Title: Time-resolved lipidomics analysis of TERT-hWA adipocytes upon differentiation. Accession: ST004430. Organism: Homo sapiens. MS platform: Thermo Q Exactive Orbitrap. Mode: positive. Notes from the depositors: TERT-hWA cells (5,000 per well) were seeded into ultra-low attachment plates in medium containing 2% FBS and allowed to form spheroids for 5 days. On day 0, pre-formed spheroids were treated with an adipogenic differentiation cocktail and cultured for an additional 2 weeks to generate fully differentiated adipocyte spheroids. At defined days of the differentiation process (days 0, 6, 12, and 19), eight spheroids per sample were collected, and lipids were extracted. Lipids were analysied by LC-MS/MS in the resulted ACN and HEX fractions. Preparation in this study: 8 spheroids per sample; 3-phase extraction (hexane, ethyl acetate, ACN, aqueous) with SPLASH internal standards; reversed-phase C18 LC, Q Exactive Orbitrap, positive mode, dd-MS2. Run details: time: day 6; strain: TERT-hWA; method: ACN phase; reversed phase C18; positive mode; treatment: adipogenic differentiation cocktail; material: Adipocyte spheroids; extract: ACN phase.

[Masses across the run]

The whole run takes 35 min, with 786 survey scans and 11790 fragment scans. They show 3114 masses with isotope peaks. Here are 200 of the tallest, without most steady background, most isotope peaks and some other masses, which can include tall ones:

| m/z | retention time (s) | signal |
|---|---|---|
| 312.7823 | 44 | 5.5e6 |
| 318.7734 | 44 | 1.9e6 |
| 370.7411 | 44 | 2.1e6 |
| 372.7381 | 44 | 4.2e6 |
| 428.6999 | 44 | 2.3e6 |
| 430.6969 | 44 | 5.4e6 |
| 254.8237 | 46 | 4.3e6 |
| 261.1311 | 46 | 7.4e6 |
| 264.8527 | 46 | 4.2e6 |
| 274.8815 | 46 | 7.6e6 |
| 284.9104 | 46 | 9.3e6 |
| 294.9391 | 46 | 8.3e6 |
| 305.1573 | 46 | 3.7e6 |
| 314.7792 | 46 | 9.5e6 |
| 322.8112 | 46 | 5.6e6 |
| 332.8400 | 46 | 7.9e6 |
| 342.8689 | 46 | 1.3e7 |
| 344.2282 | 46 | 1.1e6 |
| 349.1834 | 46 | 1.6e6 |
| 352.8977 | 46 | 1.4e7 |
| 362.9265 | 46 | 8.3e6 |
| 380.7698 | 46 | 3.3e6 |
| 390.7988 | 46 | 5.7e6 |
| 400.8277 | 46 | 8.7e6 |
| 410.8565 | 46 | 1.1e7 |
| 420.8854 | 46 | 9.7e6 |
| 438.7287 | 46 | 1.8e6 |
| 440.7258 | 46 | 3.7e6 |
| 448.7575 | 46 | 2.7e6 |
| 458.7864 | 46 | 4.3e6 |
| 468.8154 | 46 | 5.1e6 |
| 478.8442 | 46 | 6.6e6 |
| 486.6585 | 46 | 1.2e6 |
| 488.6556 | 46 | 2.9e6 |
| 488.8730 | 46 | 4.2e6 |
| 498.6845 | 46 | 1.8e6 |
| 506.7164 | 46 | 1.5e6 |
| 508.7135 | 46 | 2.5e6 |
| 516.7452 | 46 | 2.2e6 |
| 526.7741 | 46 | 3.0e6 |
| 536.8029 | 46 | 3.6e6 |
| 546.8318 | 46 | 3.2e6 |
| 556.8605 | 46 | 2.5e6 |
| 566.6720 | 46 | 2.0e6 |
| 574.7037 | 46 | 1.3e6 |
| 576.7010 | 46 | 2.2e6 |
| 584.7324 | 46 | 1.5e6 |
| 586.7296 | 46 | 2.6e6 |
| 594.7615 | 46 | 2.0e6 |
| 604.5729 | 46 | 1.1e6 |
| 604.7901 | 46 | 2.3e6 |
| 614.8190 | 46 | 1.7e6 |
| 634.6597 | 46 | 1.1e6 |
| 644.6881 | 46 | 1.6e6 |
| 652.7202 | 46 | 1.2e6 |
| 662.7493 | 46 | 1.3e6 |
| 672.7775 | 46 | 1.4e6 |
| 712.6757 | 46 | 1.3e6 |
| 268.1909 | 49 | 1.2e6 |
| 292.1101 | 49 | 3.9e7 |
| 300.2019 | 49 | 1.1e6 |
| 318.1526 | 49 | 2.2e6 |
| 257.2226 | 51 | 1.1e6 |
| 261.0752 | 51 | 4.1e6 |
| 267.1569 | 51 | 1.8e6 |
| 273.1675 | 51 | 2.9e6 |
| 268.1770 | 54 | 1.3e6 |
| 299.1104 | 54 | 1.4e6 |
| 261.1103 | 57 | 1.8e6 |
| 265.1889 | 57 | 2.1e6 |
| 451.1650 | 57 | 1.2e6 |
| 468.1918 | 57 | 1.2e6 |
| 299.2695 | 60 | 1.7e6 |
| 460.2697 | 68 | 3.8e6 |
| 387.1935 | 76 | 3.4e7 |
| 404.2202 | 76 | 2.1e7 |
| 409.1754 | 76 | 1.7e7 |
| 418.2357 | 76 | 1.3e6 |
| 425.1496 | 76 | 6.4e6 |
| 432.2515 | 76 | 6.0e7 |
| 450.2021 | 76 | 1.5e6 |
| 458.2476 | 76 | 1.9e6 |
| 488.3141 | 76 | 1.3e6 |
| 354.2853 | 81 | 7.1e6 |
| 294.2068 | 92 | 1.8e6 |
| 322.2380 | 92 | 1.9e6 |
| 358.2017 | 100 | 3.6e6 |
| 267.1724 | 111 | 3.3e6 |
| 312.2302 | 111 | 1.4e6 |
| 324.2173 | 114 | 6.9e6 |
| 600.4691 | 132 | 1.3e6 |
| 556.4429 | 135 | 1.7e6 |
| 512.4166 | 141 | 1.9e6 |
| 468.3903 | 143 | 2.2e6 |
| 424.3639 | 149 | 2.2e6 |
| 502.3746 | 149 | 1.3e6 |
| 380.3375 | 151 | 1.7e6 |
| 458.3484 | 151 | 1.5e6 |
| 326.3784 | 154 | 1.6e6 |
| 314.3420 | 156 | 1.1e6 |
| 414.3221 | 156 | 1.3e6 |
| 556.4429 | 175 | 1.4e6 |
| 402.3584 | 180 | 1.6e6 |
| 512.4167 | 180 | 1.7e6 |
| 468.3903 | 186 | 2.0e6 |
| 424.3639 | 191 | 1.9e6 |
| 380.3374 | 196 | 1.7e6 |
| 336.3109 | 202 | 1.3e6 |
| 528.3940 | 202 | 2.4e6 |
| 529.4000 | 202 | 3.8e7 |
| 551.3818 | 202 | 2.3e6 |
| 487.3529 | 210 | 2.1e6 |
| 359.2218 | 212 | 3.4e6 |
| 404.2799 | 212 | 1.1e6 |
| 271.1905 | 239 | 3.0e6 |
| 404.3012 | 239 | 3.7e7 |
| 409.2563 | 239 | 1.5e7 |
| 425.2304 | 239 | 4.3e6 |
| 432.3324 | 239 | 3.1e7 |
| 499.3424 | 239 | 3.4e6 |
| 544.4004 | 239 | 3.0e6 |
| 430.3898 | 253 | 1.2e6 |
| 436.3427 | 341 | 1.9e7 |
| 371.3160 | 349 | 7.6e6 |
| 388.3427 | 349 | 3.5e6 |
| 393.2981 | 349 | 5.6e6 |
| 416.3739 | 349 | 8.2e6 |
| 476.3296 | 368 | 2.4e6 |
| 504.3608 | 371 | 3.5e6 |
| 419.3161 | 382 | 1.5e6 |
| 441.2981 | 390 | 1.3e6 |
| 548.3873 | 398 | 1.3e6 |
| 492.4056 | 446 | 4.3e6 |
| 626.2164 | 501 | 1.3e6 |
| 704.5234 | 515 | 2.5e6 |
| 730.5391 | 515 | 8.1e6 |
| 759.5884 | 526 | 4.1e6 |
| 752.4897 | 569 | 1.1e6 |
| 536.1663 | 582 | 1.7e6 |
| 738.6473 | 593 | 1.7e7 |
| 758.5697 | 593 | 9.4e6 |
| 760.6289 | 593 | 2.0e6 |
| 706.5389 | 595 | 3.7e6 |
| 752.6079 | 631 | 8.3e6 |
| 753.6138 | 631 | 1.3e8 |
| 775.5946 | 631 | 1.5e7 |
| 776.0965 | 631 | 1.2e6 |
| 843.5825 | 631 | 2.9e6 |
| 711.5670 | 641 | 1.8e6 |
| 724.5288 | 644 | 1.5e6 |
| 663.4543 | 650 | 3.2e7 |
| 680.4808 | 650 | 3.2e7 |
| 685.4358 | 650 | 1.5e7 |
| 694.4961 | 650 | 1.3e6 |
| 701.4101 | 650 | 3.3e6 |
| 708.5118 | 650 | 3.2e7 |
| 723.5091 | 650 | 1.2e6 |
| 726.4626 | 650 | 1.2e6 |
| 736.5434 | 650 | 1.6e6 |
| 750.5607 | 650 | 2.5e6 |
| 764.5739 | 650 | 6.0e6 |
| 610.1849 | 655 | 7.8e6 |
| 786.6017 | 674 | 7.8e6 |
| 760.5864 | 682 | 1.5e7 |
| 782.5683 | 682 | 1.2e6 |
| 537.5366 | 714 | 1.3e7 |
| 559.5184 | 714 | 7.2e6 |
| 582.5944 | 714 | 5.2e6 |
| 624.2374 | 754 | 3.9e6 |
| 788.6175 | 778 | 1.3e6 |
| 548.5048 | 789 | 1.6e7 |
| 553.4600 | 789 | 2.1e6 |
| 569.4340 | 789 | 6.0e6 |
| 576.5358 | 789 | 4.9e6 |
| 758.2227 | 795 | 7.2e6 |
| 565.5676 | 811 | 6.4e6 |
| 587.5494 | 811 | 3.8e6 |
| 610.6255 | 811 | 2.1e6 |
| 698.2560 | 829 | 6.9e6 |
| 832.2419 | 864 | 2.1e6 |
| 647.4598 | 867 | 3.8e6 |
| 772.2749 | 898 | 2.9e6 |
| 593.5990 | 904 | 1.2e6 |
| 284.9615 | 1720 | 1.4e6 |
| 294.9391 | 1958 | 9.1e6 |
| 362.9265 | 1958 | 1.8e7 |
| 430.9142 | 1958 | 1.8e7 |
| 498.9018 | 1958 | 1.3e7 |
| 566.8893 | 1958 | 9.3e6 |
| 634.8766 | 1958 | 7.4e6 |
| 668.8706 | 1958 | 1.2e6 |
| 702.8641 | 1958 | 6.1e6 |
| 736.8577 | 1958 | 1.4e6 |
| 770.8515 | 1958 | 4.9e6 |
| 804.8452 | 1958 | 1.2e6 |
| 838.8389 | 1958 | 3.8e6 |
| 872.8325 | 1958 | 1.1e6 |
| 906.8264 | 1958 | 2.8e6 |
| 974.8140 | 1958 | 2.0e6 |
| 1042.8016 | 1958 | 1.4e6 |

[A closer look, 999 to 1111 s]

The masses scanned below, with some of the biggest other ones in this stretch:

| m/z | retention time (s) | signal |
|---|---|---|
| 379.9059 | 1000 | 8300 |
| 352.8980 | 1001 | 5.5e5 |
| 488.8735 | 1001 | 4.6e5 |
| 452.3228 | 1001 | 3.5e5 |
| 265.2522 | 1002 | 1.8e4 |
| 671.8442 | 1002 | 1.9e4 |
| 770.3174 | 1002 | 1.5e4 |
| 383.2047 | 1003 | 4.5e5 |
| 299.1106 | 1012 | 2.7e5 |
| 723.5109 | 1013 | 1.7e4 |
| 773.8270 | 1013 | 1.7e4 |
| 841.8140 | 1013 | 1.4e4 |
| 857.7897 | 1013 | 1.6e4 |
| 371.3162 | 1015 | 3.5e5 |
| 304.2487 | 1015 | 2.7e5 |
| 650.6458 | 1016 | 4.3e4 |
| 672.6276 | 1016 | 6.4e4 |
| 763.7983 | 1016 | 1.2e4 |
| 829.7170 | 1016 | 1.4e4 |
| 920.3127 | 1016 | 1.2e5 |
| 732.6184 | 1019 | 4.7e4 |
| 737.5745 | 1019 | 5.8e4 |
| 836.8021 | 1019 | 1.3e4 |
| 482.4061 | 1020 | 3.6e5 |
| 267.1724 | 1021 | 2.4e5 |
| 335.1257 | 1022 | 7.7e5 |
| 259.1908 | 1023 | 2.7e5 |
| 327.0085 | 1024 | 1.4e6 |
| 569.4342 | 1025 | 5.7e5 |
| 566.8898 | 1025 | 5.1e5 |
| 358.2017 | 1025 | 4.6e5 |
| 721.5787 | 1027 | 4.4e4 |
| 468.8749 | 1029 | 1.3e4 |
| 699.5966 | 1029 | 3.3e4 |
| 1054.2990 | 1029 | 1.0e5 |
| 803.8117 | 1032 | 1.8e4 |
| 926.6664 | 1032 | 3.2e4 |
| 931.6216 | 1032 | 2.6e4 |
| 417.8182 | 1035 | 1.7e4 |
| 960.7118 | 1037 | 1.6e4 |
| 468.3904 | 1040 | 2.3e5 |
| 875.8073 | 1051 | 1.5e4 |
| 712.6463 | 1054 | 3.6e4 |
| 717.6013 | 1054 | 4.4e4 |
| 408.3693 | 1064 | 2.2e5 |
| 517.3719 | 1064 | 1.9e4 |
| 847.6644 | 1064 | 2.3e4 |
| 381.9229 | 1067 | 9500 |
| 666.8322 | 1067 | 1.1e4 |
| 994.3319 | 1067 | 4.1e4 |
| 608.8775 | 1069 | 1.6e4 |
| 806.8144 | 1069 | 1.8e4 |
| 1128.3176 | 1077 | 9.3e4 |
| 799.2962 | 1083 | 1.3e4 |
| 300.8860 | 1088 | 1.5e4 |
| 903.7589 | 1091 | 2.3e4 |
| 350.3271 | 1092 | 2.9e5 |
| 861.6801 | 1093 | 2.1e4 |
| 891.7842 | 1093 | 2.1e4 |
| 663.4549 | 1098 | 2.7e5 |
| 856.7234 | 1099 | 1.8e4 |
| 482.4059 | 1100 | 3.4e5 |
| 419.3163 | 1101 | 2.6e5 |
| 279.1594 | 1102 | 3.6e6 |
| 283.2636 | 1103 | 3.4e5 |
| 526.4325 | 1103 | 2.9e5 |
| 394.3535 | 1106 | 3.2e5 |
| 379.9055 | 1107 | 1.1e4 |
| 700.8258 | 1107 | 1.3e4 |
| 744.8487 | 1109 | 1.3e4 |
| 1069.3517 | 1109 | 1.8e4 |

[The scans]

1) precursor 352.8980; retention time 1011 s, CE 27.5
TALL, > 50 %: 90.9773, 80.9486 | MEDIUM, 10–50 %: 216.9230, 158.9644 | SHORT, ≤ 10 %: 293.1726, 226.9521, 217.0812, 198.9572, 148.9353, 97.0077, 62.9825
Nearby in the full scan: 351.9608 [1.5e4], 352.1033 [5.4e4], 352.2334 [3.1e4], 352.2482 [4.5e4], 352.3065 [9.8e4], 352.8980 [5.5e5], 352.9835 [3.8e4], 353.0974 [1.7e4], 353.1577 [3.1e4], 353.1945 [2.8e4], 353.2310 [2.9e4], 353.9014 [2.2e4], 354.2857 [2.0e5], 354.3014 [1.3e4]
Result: Reads as inorganic or metal-containing ion.

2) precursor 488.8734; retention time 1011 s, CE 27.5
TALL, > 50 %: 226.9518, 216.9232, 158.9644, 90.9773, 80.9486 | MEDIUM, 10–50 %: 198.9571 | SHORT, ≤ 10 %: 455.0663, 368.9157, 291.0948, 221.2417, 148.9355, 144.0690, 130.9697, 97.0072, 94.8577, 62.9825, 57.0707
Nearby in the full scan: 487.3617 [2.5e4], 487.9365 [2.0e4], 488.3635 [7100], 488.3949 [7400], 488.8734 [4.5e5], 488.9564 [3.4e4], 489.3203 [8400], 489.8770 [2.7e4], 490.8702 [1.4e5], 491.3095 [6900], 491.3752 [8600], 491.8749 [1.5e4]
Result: Reads as inorganic or metal-containing ion.

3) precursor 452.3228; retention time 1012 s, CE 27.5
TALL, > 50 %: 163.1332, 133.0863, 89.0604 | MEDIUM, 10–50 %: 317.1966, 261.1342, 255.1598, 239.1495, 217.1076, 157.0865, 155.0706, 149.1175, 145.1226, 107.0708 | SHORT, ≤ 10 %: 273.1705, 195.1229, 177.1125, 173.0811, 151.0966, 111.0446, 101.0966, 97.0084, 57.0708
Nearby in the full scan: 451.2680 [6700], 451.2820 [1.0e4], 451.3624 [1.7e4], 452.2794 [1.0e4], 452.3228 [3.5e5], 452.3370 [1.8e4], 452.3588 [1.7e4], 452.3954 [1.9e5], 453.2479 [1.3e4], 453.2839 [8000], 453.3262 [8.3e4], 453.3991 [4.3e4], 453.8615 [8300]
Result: Likely Bis[2-(2-butoxyethoxy)ethyl] hexandioate, CCCCOCCOCCOC(=O)CCCCC(=O)OCCOCCOCCCC (C22H42O8, [M+NH4]+).
Possible structures for C22H42O8 [M+NH4]+ (probability): Bis[2-(2-butoxyethoxy)ethyl] hexandioate, CCCCOCCOCCOC(=O)CCCCC(=O)OCCOCCOCCCC: 0.72; none of these: 0.28
Annotated peaks: 57.0708: C4H9+; 89.0604: C4H9O2+; 101.0966: C6H13O+; 107.0708: C4H11O3+; 111.0446: C6H7O2+; 133.0863: C6H13O3+; 145.1226: C8H17O2+; 149.1175: C7H17O3+; 151.0966: C6H15O4+; 155.0706: C8H11O3+; 157.0865: C8H13O3+; 163.1332: C8H19O3+; 173.0811: C8H13O4+; 177.1125: C8H17O4+; 195.1229: C8H19O5+; 217.1076: C10H17O5+; 239.1495: C10H23O6+

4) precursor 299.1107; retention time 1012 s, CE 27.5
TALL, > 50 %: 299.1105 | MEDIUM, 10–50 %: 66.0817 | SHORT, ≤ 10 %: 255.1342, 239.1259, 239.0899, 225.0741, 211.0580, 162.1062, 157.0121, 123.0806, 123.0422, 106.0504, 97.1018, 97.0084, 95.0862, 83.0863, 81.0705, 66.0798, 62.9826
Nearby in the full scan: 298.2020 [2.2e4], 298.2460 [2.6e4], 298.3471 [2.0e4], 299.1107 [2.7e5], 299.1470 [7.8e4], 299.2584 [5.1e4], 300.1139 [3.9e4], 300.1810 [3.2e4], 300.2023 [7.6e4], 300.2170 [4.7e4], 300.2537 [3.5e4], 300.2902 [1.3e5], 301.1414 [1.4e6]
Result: Ion formula probably C12H20NaO7+.

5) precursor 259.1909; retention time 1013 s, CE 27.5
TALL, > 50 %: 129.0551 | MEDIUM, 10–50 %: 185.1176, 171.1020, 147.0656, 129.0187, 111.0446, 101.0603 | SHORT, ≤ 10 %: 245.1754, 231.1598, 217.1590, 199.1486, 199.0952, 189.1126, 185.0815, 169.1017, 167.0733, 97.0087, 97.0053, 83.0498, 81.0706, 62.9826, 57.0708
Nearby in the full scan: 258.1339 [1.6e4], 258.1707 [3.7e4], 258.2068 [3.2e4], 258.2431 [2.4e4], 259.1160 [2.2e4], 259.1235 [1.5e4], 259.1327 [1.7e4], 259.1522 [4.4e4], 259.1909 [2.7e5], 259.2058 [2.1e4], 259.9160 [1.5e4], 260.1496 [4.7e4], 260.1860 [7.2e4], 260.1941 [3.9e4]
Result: C14H27O4+; most likely C14H26O4 as [M+H]+. No structure assigned. Likely class: Fatty Acyls.
Annotated peaks: 57.0708: C4H9+; 101.0603: C5H9O2+; 111.0446: C6H7O2+; 129.0551: C6H9O3+; 147.0656: C6H11O4+; 171.1020: C9H15O3+ (loss of C5H12O); 185.1176: C10H17O3+ (loss of C4H10O); 189.1126: C9H17O4+ (loss of C5H10); 245.1754: C13H25O4+ (loss of CH2)

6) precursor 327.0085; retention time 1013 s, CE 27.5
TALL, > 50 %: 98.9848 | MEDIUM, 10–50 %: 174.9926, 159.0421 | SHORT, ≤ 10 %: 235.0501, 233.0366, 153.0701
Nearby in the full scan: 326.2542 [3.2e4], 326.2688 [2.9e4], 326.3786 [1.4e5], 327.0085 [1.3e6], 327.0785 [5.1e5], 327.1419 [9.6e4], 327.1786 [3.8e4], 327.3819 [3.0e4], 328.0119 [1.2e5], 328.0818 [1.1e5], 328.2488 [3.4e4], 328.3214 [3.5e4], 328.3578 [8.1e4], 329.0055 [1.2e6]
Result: Ion formula probably C9H19Cl3O4P+.

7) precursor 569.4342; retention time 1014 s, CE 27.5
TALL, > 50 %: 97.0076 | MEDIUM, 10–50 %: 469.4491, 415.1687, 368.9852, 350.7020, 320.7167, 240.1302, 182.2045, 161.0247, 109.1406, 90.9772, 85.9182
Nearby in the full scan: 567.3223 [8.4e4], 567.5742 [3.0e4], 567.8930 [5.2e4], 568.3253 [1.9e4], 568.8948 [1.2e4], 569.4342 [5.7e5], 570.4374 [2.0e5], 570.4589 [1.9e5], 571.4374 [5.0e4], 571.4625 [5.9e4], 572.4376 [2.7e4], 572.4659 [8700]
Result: Ion formula C35H62KO3+; adduct and structure open. This ion alone may not settle the call. Some main peaks are unassigned, so the spectrum may be mixed.

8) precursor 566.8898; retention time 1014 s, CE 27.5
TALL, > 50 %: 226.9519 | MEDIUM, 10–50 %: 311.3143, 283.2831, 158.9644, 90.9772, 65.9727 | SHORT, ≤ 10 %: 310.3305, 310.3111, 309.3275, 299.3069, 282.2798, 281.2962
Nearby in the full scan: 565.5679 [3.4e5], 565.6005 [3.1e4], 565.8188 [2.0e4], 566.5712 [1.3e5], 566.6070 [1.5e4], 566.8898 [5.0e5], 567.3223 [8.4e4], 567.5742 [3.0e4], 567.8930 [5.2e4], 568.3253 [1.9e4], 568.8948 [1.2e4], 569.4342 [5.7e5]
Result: Reads as salt cluster ion.

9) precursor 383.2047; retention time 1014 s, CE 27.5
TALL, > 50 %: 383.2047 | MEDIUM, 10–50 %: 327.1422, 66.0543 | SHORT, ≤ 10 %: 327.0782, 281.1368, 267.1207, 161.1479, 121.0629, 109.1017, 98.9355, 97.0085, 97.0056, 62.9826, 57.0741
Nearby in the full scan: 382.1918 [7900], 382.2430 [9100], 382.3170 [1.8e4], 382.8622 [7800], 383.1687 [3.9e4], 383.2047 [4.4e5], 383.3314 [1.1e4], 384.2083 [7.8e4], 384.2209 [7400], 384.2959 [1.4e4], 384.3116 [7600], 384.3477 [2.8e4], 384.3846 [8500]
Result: Ion formula C18H32NaO7+; adduct and structure open. Likely class: Carboxylic acids and derivatives.
Annotated peaks: 109.1017: C8H13+; 121.0629: C6H10NaO+; 267.1207: C12H20NaO5+; 281.1368: C13H22NaO5+; 327.1422: C14H24NaO7+ (loss of C4H8); 383.2047: C18H32NaO7+ (precursor)

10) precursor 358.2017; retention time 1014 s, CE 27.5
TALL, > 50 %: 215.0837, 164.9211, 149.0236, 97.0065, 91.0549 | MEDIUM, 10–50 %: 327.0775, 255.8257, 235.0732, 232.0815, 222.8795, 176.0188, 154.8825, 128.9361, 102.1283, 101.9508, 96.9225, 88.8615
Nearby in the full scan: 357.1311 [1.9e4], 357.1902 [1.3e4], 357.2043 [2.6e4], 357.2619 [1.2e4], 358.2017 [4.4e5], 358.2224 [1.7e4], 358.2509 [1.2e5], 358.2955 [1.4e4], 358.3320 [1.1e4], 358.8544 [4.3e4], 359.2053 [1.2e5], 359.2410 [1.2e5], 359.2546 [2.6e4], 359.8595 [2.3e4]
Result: Ion formula probably C21H28NO4+. This scan alone may not settle the call. Some main peaks are unassigned, so the spectrum may be mixed.

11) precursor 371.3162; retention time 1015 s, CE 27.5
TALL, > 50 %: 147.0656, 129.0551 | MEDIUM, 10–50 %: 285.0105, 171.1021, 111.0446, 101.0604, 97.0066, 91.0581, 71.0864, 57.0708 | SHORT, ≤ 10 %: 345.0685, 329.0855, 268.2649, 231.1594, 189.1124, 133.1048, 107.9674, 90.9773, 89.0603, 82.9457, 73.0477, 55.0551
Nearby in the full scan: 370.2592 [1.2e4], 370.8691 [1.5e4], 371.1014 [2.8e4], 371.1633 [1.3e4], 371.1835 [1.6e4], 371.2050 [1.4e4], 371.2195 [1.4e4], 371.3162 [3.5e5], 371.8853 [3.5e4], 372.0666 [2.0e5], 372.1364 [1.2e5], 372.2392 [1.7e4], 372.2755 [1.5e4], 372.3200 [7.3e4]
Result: [M+H]+ of C22H42O4; best candidate, uncertain: Di(2-ethylhexyl) adipate, CCCCC(CC)COC(=O)CCCCC(=O)OCC(CC)CCCC. Likely class: Fatty Acyls.
Possible structures for C22H42O4 [M+H]+ (probability): Di(2-ethylhexyl) adipate, CCCCC(CC)COC(=O)CCCCC(=O)OCC(CC)CCCC: 0.67; Dioctyl adipate, CCCCCCCCOC(=O)CCCCC(=O)OCCCCCCCC: 0.08; none of these: 0.25
Annotated peaks: 57.0708: C4H9+; 71.0864: C5H11+; 101.0604: C5H9O2+; 111.0446: C6H7O2+; 129.0551: C6H9O3+; 147.0656: C6H11O4+; 171.1021: C9H15O3+; 189.1124: C9H17O4+; 231.1594: C12H23O4+

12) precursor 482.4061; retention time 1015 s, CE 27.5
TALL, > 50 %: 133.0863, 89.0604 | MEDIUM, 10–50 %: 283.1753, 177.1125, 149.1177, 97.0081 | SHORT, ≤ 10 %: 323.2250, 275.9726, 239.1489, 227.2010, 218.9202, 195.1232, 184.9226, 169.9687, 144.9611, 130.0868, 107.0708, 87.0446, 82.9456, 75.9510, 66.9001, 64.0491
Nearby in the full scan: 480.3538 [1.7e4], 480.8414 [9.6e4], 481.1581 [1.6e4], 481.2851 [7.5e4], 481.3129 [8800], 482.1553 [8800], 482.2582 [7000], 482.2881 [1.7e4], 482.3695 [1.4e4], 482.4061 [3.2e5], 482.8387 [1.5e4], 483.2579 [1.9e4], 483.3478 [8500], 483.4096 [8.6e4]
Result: C25H56NO7+; most likely C25H52O7 as [M+NH4]+. No structure assigned. Likely class: Organooxygen compounds.
Possible structures for C25H52O7 [M+NH4]+ (probability): CCCCCCCCCCCCCOCCOCCOCCOCCOCCOCCO: 0.27; CCCCCCCCCCCC(C)OCCOCCOCCOCCOCCOCCO (in silico): 0.08; none of these: 0.65
Annotated peaks: 107.0708: C4H11O3+; 149.1177: C7H17O3+; 195.1232: C8H19O5+; 227.2010: C14H27O2+; 239.1489: C10H23O6+; 283.1753: C12H27O7+

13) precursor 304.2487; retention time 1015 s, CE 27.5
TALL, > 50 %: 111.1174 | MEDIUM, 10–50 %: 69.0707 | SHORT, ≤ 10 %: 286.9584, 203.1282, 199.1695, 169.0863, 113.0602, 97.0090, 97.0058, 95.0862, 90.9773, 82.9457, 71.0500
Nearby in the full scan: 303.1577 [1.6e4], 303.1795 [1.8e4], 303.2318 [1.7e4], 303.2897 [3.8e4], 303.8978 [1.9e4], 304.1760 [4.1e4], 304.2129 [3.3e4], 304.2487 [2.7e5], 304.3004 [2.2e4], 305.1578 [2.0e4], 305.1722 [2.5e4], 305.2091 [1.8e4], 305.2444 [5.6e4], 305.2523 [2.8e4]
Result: Likely 2,2,4-Trimethyl-1,3-pentadienol diisobutyrate, CC(C)C(=O)OCC(C)(C)C(OC(=O)C(C)C)C(C)C (C16H30O4, [M+NH4]+). Likely class: Carboxylic acids and derivatives.
Possible structures for C16H30O4 [M+NH4]+ (probability): 2,2,4-Trimethyl-1,3-pentadienol diisobutyrate, CC(C)C(=O)OCC(C)(C)C(OC(=O)C(C)C)C(C)C: 0.87; (3-butanoyloxy-2,2,4-trimethylpentyl) butanoate, CCCC(=O)OCC(C)(C)C(OC(=O)CCC)C(C)C: 0.04; none of these: 0.09
Annotated peaks: 69.0707: C5H9+; 111.1174: C8H15+; 199.1695: C12H23O2+

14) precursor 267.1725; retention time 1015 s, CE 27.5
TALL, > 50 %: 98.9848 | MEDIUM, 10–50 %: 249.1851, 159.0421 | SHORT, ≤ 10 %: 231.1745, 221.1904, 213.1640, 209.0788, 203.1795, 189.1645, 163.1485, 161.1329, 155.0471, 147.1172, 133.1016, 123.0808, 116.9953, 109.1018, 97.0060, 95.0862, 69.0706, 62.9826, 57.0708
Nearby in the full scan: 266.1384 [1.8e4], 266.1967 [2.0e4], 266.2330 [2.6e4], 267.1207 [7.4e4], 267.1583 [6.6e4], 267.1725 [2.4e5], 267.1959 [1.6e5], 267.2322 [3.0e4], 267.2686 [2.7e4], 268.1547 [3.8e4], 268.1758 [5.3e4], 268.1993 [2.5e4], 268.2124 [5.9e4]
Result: Likely Tributyl phosphate, CCCCOP(=O)(OCCCC)OCCCC or a close isomer (C12H27O4P, [M+H]+). Likely class: Organic phosphoric acids and derivatives. The spectrum may be mixed.
Possible structures for C12H27O4P [M+H]+ (probability): Tributyl phosphate, CCCCOP(=O)(OCCCC)OCCCC: 0.38; Triisobutyl phosphate, CC(C)COP(=O)(OCC(C)C)OCC(C)C: 0.04; none of these: 0.58
Annotated peaks: 95.0862: C7H11+; 97.0060: CH6O3P+; 98.9848: H4O4P+; 147.1172: C11H15+; 155.0471: C4H12O4P+

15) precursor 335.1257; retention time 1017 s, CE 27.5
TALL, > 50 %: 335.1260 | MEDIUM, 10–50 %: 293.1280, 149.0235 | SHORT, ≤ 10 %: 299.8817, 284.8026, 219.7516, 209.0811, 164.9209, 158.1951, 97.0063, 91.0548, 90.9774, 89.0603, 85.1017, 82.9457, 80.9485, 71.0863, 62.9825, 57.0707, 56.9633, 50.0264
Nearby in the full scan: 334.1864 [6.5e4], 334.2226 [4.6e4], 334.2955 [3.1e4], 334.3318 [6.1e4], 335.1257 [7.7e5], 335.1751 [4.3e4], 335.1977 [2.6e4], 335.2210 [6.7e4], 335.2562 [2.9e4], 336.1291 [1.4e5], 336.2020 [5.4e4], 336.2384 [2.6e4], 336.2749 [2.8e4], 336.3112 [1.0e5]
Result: Ion formula C19H20NaO4+; adduct and structure open. This ion alone may not settle the call.

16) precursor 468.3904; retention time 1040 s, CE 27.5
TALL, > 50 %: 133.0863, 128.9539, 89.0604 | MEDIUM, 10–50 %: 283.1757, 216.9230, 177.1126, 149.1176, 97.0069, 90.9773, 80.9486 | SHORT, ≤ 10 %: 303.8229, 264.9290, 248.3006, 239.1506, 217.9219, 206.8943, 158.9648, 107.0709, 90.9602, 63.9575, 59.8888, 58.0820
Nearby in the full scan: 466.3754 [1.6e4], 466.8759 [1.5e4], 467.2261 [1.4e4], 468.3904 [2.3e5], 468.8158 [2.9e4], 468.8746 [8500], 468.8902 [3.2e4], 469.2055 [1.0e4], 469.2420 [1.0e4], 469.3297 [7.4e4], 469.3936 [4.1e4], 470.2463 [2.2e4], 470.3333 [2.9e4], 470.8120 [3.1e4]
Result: C24H54NO7+; most likely C24H50O7 as [M+NH4]+. No structure assigned. Likely class: Organooxygen compounds.
Possible structures for C24H50O7 [M+NH4]+ (probability): Hexaethylene glycol monododecyl ether, CCCCCCCCCCCCOCCOCCOCCOCCOCCOCCO: 0.28; none of these: 0.72
Annotated peaks: 107.0709: C4H11O3+; 149.1176: C7H17O3+; 239.1506: C10H23O6+; 283.1757: C12H27O7+

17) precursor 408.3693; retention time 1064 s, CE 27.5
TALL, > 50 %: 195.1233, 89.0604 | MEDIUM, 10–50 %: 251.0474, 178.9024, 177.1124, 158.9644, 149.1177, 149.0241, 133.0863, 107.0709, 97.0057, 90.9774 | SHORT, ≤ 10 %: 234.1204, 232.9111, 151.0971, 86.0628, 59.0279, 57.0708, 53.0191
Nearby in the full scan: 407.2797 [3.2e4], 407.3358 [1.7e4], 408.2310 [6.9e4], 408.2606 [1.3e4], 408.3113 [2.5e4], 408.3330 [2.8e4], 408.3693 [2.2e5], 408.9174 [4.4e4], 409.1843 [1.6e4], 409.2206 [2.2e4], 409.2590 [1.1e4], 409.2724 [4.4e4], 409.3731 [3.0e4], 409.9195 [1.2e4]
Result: Ion formula probably C22H50NO5+.
Possible structures for C22H46O5 [M+NH4]+ (probability): 2-[2-[2-(2-tetradecoxyethoxy)ethoxy]ethoxy]ethanol, CCCCCCCCCCCCCCOCCOCCOCCOCCO: 0.39; CCCCCCCCCCCCC(C)OCCOCCOCCOCCO (in silico): 0.03; none of these: 0.58
Annotated peaks: 57.0708: C4H9+; 107.0709: C4H11O3+; 149.1177: C7H17O3+; 151.0971: C6H15O4+; 195.1233: C8H19O5+

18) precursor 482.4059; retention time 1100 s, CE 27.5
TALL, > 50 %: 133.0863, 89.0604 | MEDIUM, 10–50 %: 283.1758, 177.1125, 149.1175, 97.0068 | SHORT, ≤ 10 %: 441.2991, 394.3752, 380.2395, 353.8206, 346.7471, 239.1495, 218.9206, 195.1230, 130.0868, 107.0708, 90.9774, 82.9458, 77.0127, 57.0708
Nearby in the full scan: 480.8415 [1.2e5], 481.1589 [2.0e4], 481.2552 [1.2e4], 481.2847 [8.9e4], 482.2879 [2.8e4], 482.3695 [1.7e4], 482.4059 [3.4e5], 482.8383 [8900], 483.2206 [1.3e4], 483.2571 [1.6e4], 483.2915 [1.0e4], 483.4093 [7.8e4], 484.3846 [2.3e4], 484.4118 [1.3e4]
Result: C25H56NO7+; most likely C25H52O7 as [M+NH4]+. No structure assigned. Likely class: Organooxygen compounds.
Possible structures for C25H52O7 [M+NH4]+ (probability): CCCCCCCCCCCCCOCCOCCOCCOCCOCCOCCO: 0.27; CCCCCCCCCCCC(C)OCCOCCOCCOCCOCCOCCO (in silico): 0.08; none of these: 0.65
Annotated peaks: 57.0708: C4H9+; 107.0708: C4H11O3+; 149.1175: C7H17O3+; 195.1230: C8H19O5+; 239.1495: C10H23O6+; 283.1758: C12H27O7+

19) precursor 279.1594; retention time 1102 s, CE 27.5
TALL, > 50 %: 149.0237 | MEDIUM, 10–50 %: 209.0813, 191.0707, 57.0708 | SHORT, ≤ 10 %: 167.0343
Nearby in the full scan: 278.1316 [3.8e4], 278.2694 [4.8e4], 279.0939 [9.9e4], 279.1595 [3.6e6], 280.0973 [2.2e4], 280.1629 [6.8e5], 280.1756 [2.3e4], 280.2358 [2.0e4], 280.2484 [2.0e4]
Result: C16H23O4+; most likely C16H22O4 as [M+H]+. No structure assigned. Likely class: Benzene and substituted derivatives.
Possible structures for C16H22O4 [M+H]+ (probability): 2-O-pentan-2-yl 1-O-propyl benzene-1,2-dicarboxylate, CCCOC(=O)c1ccccc1C(=O)OC(C)CCC: 0.06; Dibutyl phthalate, CCCCOC(=O)c1ccccc1C(=O)OCCCC: 0.04; Diisobutyl phthalate, CC(C)COC(=O)c1ccccc1C(=O)OCC(C)C: 0.03; none of these: 0.87
Annotated peaks: 57.0708: C4H9+; 149.0237: C8H5O3+; 167.0343: C8H7O4+; 191.0707: C11H11O3+ (loss of C5H12O); 209.0813: C11H13O4+ (loss of C5H10)

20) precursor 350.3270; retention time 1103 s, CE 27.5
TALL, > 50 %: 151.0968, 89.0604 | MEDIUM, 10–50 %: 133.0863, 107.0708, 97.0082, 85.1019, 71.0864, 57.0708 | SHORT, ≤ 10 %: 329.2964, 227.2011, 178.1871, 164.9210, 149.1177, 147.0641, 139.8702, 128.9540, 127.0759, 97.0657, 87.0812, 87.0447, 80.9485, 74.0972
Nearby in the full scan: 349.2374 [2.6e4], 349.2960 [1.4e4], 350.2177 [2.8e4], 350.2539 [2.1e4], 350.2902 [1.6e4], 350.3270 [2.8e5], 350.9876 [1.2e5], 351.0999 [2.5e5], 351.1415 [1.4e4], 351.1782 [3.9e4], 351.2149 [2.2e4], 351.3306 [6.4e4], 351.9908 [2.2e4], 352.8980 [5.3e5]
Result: C19H44NO4+; most likely C19H40O4 as [M+NH4]+. No structure assigned. Likely class: Organooxygen compounds.
Possible structures for C19H40O4 [M+NH4]+ (probability): 2-[2-(2-tridecoxyethoxy)ethoxy]ethanol, CCCCCCCCCCCCCOCCOCCOCCO: 0.50; 2-[2-(2-tridecan-2-yloxyethoxy)ethoxy]ethanol, CCCCCCCCCCCC(C)OCCOCCOCCO: 0.07; 2-[2-[2-(11-methyldodecoxy)ethoxy]ethoxy]ethanol, CC(C)CCCCCCCCCCOCCOCCOCCO: 0.03; none of these: 0.40
Annotated peaks: 57.0708: C4H9+; 71.0864: C5H11+; 85.1019: C6H13+; 87.0447: C4H7O2+; 87.0812: C5H11O+; 97.0657: C6H9O+; 107.0708: C4H11O3+; 127.0759: C7H11O2+; 149.1177: C7H17O3+; 151.0968: C6H15O4+

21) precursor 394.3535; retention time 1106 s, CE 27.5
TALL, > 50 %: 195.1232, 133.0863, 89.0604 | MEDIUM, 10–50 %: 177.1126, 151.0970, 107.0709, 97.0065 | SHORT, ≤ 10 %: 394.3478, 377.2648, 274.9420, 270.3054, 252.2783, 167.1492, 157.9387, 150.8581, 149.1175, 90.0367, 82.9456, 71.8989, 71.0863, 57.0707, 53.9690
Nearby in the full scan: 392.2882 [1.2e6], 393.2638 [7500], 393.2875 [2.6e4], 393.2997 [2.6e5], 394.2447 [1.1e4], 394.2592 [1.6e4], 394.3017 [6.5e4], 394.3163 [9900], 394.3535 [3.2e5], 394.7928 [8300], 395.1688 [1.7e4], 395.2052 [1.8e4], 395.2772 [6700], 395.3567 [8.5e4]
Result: C21H48NO5+; most likely C21H44O5 as [M+NH4]+. No structure assigned. Likely class: Organooxygen compounds.
Possible structures for C21H44O5 [M+NH4]+ (probability): 2-[2-[2-(2-tridecoxyethoxy)ethoxy]ethoxy]ethanol, CCCCCCCCCCCCCOCCOCCOCCOCCO: 0.13; 2-[2-[2-(2-tridecan-7-yloxyethoxy)ethoxy]ethoxy]ethanol, CCCCCCC(CCCCCC)OCCOCCOCCOCCO: 0.06; CCCCCCCCCCCC(C)OCCOCCOCCOCCO (in silico): 0.04; none of these: 0.77
Annotated peaks: 57.0707: C4H9+; 71.0863: C5H11+; 107.0709: C4H11O3+; 149.1175: C7H17O3+; 151.0970: C6H15O4+; 195.1232: C8H19O5+

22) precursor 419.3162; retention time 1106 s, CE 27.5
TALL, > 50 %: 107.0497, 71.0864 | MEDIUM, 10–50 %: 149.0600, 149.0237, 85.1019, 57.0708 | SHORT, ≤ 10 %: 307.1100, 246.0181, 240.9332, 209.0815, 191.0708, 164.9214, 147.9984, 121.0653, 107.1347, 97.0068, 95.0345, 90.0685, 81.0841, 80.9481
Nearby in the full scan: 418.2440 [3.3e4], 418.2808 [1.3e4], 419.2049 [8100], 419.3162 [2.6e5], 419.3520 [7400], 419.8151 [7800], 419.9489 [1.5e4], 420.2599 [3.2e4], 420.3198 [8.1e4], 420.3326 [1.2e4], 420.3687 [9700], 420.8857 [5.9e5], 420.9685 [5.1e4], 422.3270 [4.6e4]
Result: C26H43O4+; most likely C26H42O4 as [M+H]+. No structure assigned.
Annotated peaks: 57.0708: C4H9+; 71.0864: C5H11+; 85.1019: C6H13+; 107.0497: C7H7O+; 121.0653: C8H9O+; 149.0237: C8H5O3+; 149.0600: C9H9O2+; 191.0708: C11H11O3+; 209.0815: C11H13O4+

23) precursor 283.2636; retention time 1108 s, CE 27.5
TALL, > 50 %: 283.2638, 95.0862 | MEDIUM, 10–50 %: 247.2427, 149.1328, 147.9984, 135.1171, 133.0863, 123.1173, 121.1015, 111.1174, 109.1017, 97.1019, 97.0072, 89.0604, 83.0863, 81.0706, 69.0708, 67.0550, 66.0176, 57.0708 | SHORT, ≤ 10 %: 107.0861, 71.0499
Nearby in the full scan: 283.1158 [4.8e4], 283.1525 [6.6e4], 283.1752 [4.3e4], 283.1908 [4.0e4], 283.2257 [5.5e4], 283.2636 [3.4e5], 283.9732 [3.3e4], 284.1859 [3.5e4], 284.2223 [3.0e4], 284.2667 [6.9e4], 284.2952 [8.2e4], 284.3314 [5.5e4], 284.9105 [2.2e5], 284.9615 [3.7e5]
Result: C18H35O2+; most likely C18H34O2 as [M+H]+. No structure assigned.
Annotated peaks: 57.0708: C4H9+; 67.0550: C5H7+; 69.0708: C5H9+; 71.0499: C4H7O+; 81.0706: C6H9+; 83.0863: C6H11+; 95.0862: C7H11+; 97.1019: C7H13+; 107.0861: C8H11+; 109.1017: C8H13+; 111.1174: C8H15+; 121.1015: C9H13+; 123.1173: C9H15+; 135.1171: C10H15+; 149.1328: C11H17+; 247.2427: C18H31+ (loss of 2 H2O); 283.2638: C18H35O2+ (precursor)

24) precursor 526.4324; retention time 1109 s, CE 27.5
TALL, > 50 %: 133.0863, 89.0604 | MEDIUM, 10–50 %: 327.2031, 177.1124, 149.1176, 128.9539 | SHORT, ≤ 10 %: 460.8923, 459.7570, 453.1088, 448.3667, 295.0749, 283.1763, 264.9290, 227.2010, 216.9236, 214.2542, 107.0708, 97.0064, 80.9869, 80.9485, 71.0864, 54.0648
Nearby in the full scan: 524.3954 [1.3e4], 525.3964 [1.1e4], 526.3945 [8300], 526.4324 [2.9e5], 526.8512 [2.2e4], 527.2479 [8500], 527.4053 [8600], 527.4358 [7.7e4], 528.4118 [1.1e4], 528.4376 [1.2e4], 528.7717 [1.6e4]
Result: C27H60NO8+; most likely C27H56O8 as [M+NH4]+. No structure assigned. Likely class: Organooxygen compounds.
Possible structures for C27H56O8 [M+NH4]+ (probability): CCCCCCCCCCCCCOCCOCCOCCOCCOCCOCCOCCO: 0.27; CC(C)CCCCCCCCCCOCCOCCOCCOCCOCCOCCOCCO: 0.07; CCCCCCCCCCCC(C)OCCOCCOCCOCCOCCOCCOCCO (in silico): 0.04; none of these: 0.62
Annotated peaks: 107.0708: C4H11O3+; 149.1176: C7H17O3+; 227.2010: C14H27O2+; 327.2031: C14H31O8+

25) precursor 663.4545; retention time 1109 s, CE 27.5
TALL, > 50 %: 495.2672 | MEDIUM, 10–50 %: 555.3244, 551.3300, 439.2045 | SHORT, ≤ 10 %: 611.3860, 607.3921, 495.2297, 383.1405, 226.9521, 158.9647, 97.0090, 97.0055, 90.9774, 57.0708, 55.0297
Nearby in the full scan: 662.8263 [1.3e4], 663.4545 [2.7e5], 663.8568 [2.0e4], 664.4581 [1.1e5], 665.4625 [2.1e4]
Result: Tris(2,4-di-tert-butylphenyl)phosphate, C42H63O4P, [M+H]+, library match (level 2). SMILES CC(C)(C)c1ccc(OP(=O)(Oc2ccc(C(C)(C)C)cc2C(C)(C)C)Oc2ccc(C(C)(C)C)cc2C(C)(C)C)c(C(C)(C)C)c1 Stereochemistry is not determined. Belongs to Organic phosphoric acids and derivatives.
Annotated peaks: 439.2045: C26H32O4P+; 495.2672: C30H40O4P+; 551.3300: C34H48O4P+; 607.3921: C38H56O4P+ (loss of C4H8)

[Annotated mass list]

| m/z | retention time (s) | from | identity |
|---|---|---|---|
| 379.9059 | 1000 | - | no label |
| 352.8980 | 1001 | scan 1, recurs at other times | probably an inorganic or metal-containing ion (perhaps background, or a peak's tail) |
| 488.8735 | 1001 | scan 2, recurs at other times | probably an inorganic or metal-containing ion (perhaps background, or a peak's tail) |
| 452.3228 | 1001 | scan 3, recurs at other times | likely Bis[2-(2-butoxyethoxy)ethyl] hexandioate, C22H42O8 [M+NH4]+, usually a lab contaminant (perhaps background, or a peak's tail) |
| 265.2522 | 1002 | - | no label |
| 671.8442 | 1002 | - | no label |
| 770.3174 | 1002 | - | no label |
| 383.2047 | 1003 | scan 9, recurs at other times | C18H32NaO7+ (perhaps background, or a peak's tail) |
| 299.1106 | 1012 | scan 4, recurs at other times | tentatively C12H20NaO7+ (perhaps background, or a peak's tail) |
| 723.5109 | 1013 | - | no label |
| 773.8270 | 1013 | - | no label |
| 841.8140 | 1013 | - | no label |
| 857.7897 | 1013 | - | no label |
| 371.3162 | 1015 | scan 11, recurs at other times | tentatively Di(2-ethylhexyl) adipate, C22H42O4 [M+H]+, usually a lab contaminant (perhaps background, or a peak's tail) |
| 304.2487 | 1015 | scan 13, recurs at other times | likely 2,2,4-Trimethyl-1,3-pentadienol diisobutyrate, C16H30O4 [M+NH4]+, usually a lab contaminant (perhaps background, or a peak's tail) |
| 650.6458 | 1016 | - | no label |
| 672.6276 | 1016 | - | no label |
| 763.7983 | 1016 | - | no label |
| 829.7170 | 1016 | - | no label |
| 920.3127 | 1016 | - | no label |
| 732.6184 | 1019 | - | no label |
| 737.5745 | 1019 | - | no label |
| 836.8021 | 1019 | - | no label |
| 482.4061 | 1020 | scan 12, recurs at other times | probably C25H52O7 [M+NH4]+ (perhaps background, or a peak's tail) |
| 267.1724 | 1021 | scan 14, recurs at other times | likely Tributyl phosphate or an isomer, C12H27O4P [M+H]+ (the spectrum may be mixed), usually a lab contaminant (perhaps background, or a peak's tail) |
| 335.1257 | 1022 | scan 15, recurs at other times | probably C19H20NaO4+ (perhaps background, or a peak's tail) |
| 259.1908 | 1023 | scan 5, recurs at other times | probably C14H26O4 [M+H]+ (perhaps background, or a peak's tail) |
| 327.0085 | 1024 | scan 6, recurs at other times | tentatively C9H19Cl3O4P+ (perhaps background, or a peak's tail) |
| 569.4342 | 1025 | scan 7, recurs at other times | probably C35H62KO3+ (the spectrum may be mixed) (perhaps background, or a peak's tail) |
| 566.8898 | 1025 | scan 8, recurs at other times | probably a salt cluster ion (perhaps background, or a peak's tail) |
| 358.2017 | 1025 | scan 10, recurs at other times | tentatively C21H28NO4+ (the spectrum may be mixed) (perhaps background, or a peak's tail) |
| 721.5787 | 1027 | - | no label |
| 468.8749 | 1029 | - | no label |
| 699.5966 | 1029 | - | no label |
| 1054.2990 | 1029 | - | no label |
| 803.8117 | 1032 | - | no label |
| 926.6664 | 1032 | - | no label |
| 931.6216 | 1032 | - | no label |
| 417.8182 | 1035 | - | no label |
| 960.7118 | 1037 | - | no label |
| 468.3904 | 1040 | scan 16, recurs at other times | probably C24H50O7 [M+NH4]+ (perhaps background, or a peak's tail) |
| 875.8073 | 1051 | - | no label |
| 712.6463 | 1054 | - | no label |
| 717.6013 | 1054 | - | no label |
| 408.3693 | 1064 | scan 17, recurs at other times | tentatively C22H50NO5+ (perhaps background, or a peak's tail) |
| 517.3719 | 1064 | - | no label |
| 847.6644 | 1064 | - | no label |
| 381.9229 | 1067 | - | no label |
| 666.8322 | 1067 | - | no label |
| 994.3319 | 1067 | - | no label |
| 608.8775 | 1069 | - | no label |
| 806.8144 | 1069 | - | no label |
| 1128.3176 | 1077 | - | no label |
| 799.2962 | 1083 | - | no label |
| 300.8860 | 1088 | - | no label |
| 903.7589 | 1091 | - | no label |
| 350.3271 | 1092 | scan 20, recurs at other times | probably C19H40O4 [M+NH4]+ (perhaps background, or a peak's tail) |
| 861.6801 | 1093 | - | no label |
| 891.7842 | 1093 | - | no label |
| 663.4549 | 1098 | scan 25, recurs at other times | putatively Tris(2,4-di-tert-butylphenyl)phosphate, C42H63O4P [M+H]+, usually a lab contaminant (perhaps background, or a peak's tail) |
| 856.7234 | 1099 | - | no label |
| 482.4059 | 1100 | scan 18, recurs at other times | probably C25H52O7 [M+NH4]+ (perhaps background, or a peak's tail) |
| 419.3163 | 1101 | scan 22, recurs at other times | probably C26H42O4 [M+H]+ (perhaps background, or a peak's tail) |
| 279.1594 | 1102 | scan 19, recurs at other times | probably C16H22O4 [M+H]+ (perhaps background, or a peak's tail) |
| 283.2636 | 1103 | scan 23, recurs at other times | probably C18H34O2 [M+H]+ (perhaps background, or a peak's tail) |
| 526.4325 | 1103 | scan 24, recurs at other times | probably C27H56O8 [M+NH4]+ (perhaps background, or a peak's tail) |
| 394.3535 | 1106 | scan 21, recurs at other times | probably C21H44O5 [M+NH4]+ (perhaps background, or a peak's tail) |
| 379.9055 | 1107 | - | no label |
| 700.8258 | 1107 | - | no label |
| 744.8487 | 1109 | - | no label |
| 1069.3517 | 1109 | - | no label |